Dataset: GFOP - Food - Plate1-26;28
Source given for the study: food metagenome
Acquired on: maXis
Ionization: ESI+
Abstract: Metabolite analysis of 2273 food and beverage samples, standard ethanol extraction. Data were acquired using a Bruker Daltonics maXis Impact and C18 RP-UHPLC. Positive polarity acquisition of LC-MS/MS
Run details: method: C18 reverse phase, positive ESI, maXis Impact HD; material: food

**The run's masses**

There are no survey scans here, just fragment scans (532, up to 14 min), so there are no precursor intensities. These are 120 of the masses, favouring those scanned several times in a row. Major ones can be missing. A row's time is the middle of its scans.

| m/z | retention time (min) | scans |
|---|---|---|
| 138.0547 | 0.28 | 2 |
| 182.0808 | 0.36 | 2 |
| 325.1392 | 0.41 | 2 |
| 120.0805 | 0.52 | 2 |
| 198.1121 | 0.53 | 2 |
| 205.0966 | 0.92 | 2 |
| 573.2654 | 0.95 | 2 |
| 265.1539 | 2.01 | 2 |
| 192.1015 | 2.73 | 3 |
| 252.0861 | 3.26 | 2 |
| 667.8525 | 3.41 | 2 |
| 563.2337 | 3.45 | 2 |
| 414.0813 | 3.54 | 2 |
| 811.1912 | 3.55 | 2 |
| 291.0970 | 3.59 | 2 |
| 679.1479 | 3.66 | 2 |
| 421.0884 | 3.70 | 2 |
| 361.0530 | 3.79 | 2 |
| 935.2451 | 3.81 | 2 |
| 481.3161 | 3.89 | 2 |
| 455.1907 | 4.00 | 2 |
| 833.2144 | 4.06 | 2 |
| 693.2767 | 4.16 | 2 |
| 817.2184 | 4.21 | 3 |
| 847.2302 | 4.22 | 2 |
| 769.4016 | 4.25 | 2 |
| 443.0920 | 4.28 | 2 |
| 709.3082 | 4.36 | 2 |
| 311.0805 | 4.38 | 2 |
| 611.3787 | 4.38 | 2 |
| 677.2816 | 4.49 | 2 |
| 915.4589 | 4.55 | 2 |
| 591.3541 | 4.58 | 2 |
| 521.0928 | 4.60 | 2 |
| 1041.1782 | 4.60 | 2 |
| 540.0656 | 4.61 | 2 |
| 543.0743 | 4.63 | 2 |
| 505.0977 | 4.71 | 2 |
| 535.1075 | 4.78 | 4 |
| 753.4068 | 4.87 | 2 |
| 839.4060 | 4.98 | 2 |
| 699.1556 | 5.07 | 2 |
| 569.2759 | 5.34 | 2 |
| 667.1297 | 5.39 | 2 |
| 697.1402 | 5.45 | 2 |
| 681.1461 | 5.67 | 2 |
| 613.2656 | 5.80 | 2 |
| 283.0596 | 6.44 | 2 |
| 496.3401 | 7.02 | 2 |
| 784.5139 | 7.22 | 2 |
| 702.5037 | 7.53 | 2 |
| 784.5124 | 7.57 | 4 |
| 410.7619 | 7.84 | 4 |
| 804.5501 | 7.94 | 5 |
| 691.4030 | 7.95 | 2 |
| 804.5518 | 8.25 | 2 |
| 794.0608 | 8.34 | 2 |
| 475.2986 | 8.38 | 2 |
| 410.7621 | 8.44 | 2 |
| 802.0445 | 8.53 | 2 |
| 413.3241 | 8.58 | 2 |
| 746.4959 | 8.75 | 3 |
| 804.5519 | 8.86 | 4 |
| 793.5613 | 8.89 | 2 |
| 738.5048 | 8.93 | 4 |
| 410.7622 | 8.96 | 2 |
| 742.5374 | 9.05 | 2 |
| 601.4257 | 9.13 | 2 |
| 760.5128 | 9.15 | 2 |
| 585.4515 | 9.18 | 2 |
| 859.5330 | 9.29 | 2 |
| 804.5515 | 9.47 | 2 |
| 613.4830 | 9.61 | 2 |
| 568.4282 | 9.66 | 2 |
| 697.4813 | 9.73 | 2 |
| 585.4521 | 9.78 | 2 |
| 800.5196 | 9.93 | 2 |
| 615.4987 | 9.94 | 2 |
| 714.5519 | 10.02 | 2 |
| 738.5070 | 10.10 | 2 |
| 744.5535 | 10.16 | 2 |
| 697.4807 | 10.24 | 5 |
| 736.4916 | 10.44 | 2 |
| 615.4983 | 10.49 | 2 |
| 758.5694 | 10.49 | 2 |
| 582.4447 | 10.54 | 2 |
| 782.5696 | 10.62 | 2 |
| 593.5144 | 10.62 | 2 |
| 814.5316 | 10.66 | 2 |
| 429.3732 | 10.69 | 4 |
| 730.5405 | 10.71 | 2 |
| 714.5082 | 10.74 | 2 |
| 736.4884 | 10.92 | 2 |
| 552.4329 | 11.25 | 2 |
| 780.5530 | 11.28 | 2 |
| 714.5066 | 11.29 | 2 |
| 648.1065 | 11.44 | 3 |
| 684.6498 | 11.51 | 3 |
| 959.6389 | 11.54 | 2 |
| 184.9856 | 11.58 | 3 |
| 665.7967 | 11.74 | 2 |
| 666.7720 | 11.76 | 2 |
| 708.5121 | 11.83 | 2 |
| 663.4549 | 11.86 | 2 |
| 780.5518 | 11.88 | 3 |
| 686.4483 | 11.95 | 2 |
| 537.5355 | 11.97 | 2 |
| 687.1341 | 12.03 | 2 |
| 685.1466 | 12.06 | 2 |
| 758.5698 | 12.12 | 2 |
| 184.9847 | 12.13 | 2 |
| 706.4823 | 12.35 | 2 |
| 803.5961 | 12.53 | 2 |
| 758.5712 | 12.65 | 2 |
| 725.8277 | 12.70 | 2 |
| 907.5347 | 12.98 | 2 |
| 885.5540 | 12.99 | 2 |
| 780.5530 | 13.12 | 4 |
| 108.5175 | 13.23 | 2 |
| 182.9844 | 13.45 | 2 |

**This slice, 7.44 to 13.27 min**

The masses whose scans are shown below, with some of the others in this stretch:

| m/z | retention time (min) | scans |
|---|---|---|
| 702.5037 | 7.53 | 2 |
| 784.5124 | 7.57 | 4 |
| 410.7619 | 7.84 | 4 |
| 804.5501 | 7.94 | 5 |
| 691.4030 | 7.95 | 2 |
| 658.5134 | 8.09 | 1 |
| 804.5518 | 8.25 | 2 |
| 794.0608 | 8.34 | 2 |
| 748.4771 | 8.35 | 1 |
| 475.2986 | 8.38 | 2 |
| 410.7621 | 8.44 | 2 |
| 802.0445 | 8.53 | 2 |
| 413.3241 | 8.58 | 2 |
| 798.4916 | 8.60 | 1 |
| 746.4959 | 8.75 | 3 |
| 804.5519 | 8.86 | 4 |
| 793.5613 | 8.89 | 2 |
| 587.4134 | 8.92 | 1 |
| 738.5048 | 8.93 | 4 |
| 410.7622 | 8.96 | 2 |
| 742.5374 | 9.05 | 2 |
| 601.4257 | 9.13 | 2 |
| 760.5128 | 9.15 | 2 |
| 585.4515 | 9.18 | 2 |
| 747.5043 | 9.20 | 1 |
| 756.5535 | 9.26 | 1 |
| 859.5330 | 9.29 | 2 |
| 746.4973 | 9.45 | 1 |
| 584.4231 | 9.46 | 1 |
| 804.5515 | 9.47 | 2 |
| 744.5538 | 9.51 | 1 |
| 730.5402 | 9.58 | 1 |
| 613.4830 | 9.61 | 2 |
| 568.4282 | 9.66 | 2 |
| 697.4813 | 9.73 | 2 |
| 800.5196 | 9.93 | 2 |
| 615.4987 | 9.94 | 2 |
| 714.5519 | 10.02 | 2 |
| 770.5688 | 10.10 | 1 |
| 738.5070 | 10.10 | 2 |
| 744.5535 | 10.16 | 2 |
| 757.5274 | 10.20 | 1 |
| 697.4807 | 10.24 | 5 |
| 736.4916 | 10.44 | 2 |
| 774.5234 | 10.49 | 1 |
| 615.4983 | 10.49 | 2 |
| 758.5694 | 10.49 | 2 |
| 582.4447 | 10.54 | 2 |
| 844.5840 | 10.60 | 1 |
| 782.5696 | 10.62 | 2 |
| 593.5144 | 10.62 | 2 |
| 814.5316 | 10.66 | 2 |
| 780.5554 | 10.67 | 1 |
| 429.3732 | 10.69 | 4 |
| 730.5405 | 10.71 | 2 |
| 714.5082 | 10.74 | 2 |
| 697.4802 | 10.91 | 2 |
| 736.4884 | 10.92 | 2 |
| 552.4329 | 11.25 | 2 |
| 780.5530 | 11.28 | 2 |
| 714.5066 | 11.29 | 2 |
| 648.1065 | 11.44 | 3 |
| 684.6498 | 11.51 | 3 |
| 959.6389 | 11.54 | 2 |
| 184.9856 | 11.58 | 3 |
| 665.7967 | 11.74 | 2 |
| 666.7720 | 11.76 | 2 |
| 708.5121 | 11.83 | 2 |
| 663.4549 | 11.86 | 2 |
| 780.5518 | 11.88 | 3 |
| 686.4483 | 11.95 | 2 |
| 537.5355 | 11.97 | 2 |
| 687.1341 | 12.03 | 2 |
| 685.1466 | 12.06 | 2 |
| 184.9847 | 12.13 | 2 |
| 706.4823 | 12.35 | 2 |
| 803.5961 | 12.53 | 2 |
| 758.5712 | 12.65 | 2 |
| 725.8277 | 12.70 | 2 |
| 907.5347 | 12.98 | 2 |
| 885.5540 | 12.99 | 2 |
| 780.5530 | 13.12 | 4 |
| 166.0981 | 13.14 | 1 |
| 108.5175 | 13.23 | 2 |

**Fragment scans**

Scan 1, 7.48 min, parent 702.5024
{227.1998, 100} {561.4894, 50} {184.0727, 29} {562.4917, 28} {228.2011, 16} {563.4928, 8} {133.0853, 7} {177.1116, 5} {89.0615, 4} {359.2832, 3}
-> Tentative composition C38H73NO8P+. This scan alone may not settle the call. Estimated probability 0.75.

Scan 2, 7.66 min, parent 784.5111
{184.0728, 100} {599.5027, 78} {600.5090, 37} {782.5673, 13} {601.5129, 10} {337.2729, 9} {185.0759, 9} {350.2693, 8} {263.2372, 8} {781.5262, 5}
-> Level 3: PS 36:4 | C42H74NO10P | [M+H]+.

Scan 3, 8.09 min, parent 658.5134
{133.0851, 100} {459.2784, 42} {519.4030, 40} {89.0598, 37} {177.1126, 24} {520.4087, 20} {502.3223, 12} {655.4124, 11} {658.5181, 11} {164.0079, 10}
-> Likely formula C33H68O11 ([M+NH4]+, ion C33H72NO11+). Estimated probability 0.87.
Candidates for C33H68O11 [M+NH4]+, with the chance of each: CCCCCCCCCCCC(C)OCCOCCOCCOCCOCCOCCOCCOCCOCCOCCO (13%); C13-Alcohol-10-ethoxylate, CCCCCCCCCCCCCOCCOCCOCCOCCOCCOCCOCCOCCOCCOCCO (11%); none of these (76%)

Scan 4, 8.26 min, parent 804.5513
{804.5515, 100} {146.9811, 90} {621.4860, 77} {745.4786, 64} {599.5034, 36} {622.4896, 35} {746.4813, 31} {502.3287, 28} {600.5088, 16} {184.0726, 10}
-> Losses from the precursor: C3H9N to 745.4786. A weak lead: PC 36:4, C44H80NO8P, [M+Na]+. Estimated probability 0.59.

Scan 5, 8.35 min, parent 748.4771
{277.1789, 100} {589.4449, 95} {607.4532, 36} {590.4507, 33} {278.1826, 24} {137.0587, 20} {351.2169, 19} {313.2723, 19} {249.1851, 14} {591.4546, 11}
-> Losses from the precursor: C2H8NO4P to 607.4532. Tentative composition C38H71NO11P+.

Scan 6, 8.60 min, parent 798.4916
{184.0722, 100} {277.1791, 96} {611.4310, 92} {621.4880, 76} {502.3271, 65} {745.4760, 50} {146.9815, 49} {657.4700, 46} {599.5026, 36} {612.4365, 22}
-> Losses from the precursor: C2H8NO4P to 657.4700. Tentative composition C42H73NO11P+. Estimated probability 0.53.

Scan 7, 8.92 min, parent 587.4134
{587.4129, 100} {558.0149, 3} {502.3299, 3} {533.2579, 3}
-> The ion is C30H60NaO9+. Another ion of the same compound would help confirm this.

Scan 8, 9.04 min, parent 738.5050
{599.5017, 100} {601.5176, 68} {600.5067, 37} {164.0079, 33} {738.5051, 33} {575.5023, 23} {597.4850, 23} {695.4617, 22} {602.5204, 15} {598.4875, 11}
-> Losses from the precursor: C2H8NO4P to 597.4850. Likely formula C39H74NO8P ([M+Na]+, ion C39H74NNaO8P+). Estimated probability 0.81. Likely class: Glycerophospholipids.

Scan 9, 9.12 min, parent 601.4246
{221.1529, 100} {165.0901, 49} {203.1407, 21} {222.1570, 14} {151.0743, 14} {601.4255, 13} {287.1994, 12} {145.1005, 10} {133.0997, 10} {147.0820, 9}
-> Tentative composition C40H57O4+. Estimated probability 0.79.

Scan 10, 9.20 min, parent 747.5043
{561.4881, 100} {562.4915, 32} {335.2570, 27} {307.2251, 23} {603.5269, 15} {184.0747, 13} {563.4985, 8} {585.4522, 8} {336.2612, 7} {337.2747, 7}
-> Tentative composition C43H71O10+. Estimated probability 0.77.

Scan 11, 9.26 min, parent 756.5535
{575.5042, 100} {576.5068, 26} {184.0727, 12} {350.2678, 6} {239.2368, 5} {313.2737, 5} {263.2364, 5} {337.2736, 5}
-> Likely the lipid PC 34:3 (C42H78NO8P, [M+H]+). Estimated probability 0.88.

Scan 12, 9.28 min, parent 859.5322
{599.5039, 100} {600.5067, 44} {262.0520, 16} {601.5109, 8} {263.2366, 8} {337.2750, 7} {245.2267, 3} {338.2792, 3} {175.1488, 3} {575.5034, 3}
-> A weak lead: PI 36:4, C45H79O13P, [M+H]+. Estimated probability 0.59.

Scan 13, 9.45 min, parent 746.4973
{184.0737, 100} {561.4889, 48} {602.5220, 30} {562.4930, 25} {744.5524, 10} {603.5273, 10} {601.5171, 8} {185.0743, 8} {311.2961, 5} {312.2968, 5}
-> Lipid: PS 33:2 (C39H72NO10P, [M+H]+).

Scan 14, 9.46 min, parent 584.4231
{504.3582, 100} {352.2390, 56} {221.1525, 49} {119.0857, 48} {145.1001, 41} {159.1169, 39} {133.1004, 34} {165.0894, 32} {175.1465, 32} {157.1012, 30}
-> Small ions: 159.1169 C12H15+, 157.1012 C12H13+, 133.1004 C10H13+, 119.0857 C9H11+. Formula: undetermined. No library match.

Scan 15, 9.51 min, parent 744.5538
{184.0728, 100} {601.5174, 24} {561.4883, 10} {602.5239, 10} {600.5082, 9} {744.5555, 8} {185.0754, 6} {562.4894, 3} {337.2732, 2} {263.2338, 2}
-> The ion is C41H79NO8P+. Estimated probability 0.99. Likely class: Glycerophospholipids.

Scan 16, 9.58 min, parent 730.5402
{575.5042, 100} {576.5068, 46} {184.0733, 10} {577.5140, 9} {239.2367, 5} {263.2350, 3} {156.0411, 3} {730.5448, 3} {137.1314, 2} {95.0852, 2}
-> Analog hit: PE 34:2 | [M+H]+ | delta +14.0157 | +CH2. So [M+H]+ of C40H76NO8P. The scaffold is a hypothesis.

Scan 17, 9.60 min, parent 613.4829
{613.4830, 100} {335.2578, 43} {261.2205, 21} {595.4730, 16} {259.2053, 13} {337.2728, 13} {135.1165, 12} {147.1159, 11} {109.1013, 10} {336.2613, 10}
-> Likely formula C39H64O5 ([M+H]+, ion C39H65O5+). Estimated probability 0.95. Likely class: Glycerolipids.

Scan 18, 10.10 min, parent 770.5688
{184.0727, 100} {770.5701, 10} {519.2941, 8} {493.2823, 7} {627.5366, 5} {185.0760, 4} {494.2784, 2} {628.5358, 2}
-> Tentative composition C43H81NO8P+. Estimated probability 0.88. Likely class: Glycerophospholipids.

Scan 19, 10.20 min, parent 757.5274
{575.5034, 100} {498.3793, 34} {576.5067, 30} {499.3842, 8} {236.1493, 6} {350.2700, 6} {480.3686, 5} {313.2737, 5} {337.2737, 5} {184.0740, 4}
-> Tentative composition C42H75N2NaO6P+. Another ion of the same compound would help confirm this. Estimated probability 0.58.

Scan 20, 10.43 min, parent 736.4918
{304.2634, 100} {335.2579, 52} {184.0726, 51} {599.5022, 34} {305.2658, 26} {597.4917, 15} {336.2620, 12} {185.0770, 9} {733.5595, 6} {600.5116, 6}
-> Tentative composition C41H71NO8P+. Estimated probability 0.65.

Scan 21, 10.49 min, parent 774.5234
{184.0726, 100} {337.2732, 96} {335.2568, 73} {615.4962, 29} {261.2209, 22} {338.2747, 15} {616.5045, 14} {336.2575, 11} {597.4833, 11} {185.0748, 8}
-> Formula: undetermined. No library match.

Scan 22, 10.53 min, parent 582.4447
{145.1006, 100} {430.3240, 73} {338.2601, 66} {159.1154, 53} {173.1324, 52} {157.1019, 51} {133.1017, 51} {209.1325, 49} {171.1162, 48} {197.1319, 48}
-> Small ions: 173.1324 C13H17+, 171.1162 C13H15+, 157.1019 C12H13+, 145.1006 C11H13+, 133.1017 C10H13+. Formula: undetermined. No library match.

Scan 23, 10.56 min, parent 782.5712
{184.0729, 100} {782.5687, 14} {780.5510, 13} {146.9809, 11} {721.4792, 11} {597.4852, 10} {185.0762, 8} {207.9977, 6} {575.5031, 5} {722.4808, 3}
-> Tentative composition C44H81NO8P+. Estimated probability 0.70. Likely class: Glycerophospholipids.

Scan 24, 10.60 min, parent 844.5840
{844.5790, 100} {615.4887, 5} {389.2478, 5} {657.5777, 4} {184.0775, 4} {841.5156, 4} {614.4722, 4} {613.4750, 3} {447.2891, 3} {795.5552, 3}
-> Tentative composition C49H83NO8P+.

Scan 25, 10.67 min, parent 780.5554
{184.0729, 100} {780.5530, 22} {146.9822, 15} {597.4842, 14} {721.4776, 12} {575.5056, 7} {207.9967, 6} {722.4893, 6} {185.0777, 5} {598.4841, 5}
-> Losses from the precursor: C3H9N to 721.4776. Tentative composition C42H80NNaO8P+. Estimated probability 0.62. Likely class: Glycerophospholipids.

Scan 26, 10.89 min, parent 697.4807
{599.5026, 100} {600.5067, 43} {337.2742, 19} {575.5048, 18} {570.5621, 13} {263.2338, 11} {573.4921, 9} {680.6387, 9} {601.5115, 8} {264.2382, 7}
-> Losses from the precursor: H3PO4 to 599.5026. Likely formula C39H69O8P ([M+H]+, ion C39H70O8P+). Estimated probability 0.87. Likely class: Glycerophospholipids.

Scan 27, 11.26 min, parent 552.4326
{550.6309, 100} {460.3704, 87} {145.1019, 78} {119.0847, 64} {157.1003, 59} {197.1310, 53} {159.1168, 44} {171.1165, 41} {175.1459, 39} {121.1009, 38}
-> Small ions: 171.1165 C13H15+, 159.1168 C12H15+, 157.1003 C12H13+, 121.1009 C9H13+, 119.0847 C9H11+. Formula: undetermined. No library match.

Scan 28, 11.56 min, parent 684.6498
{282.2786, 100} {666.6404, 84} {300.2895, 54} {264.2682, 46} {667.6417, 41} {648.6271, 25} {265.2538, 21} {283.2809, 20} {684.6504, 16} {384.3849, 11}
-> Losses from the precursor: H2O to 666.6404, 2 H2O to 648.6271. A weak lead: Cer 42:0;O4, C42H85NO5, [M+H]+. Estimated probability 0.53.

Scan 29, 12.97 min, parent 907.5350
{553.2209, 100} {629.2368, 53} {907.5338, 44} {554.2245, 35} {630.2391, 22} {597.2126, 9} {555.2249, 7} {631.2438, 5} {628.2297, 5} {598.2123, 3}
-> Tentative composition C55H72N4NaO6+. Estimated probability 0.51.
Candidates for C55H72N4O6 [M+Na]+, with the chance of each: Pheophytin-b, C=Cc1c(C)c2cc3nc(c4c5[nH]c(cc6nc(cc1[nH]2)C(C=O)=C6CC)c(C)c5C(=O)C4C(=O)OC)C(CCC(=O)OCC=C(C)CCCC(C)CCCC(C)CCCC(C)C)C3C (13%); none of these (87%)

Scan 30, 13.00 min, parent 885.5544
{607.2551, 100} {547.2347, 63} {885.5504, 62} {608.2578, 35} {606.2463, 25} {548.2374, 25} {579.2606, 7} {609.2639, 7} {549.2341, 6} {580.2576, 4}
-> Likely formula C55H72N4O6 ([M+H]+, ion C55H73N4O6+). Estimated probability 0.90. Likely class: Tetrapyrroles and derivatives.

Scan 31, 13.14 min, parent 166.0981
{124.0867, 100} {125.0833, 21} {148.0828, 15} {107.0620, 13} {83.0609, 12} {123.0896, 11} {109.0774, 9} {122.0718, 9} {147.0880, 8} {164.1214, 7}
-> Losses from the precursor: C2H2O to 124.0867. Likely formula C8H11N3O ([M+H]+, ion C8H12N3O+). This scan alone may not settle the call. Estimated probability 0.80.

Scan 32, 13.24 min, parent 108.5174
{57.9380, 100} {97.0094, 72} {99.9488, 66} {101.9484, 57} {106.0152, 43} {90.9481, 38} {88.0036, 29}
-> Likely inorganic or metal-containing ion. This scan alone may not settle the call. Estimated probability 0.77.

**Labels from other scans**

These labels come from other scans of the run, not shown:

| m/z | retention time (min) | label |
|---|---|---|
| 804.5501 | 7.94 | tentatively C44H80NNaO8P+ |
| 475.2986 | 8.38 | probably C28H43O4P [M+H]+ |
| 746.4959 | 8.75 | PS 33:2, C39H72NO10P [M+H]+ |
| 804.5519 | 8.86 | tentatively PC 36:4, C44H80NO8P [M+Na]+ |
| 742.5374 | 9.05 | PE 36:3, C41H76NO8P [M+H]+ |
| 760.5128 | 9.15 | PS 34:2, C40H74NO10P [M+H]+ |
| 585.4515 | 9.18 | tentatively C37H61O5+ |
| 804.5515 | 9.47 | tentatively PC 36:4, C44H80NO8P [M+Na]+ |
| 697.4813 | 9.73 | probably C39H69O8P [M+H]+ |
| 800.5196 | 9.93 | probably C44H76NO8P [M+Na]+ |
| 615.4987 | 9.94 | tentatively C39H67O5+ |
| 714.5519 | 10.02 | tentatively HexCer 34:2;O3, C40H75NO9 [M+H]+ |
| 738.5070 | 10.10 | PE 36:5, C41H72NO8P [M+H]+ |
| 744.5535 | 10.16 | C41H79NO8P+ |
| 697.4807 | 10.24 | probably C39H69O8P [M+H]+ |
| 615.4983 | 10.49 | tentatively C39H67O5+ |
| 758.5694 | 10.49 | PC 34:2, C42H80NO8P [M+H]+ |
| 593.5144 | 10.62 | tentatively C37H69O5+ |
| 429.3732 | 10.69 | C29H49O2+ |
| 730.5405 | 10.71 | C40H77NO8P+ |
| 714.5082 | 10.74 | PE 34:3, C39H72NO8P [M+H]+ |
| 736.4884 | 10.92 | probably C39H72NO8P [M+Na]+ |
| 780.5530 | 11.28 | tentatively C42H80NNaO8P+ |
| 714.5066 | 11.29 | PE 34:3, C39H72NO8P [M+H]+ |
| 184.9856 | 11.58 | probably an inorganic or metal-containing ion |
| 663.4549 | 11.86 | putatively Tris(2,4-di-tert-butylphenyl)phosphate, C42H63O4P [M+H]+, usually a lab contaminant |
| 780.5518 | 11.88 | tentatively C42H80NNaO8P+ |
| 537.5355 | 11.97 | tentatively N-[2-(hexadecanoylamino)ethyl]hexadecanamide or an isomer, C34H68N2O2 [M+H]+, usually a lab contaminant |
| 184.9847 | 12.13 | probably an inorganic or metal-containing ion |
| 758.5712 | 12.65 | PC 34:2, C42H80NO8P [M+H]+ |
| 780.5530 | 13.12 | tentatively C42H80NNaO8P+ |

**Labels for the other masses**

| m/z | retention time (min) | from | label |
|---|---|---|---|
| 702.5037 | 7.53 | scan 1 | tentatively C38H73NO8P+ |
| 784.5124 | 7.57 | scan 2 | PS 36:4, C42H74NO10P [M+H]+ |
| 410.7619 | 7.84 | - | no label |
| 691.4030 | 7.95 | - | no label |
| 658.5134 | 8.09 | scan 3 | probably C33H68O11 [M+NH4]+ |
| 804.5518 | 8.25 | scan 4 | tentatively PC 36:4, C44H80NO8P [M+Na]+ |
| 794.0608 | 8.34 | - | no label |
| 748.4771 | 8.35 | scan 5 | tentatively C38H71NO11P+ |
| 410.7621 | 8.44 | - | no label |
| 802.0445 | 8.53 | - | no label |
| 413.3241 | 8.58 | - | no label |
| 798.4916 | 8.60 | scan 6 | tentatively C42H73NO11P+ |
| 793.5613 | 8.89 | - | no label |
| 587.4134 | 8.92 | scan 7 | probably C30H60NaO9+ |
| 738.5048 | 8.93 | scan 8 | probably C39H74NO8P [M+Na]+ |
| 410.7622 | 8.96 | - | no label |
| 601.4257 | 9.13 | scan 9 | tentatively C40H57O4+ |
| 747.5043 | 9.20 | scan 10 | tentatively C43H71O10+ |
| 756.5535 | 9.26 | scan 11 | likely PC 34:3, C42H78NO8P [M+H]+ |
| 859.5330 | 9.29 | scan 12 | tentatively PI 36:4, C45H79O13P [M+H]+ |
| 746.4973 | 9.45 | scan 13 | PS 33:2, C39H72NO10P [M+H]+ |
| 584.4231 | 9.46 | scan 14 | no label |
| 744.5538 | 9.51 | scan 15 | C41H79NO8P+ |
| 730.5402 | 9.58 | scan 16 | probably C40H76NO8P [M+H]+ |
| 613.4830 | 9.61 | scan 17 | probably C39H64O5 [M+H]+ |
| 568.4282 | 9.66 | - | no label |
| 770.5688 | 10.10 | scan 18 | tentatively C43H81NO8P+ |
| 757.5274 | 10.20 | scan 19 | tentatively C42H75N2NaO6P+ |
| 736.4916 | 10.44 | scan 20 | tentatively C41H71NO8P+ |
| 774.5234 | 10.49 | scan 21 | no label |
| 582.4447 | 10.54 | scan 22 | no label |
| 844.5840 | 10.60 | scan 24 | tentatively C49H83NO8P+ |
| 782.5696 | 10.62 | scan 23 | tentatively C44H81NO8P+ |
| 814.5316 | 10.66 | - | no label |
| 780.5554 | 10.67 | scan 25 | tentatively C42H80NNaO8P+ |
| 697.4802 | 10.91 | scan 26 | probably C39H69O8P [M+H]+ |
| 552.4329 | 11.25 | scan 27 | no label |
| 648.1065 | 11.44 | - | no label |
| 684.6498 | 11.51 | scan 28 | tentatively Cer 42:0;O4, C42H85NO5 [M+H]+ |
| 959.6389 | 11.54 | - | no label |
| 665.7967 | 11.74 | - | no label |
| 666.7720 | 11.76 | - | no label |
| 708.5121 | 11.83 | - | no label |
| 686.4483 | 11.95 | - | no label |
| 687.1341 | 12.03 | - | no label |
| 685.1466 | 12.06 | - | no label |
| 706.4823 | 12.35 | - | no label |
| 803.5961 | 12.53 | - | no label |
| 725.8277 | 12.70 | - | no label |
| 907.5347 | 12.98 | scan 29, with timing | probably [M+Na]+ of the molecule that gives 885.5540 (C55H72N4O6) |
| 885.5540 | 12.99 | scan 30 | probably C55H72N4O6 [M+H]+ |
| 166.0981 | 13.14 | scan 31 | probably C8H11N3O [M+H]+ |
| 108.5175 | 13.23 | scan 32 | probably an inorganic or metal-containing ion |

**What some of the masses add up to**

- At 12.99 min, 2 masses probably come from one molecule, C55H72N4O6: 885.5540 [M+H]+ and 907.5347 [M+Na]+.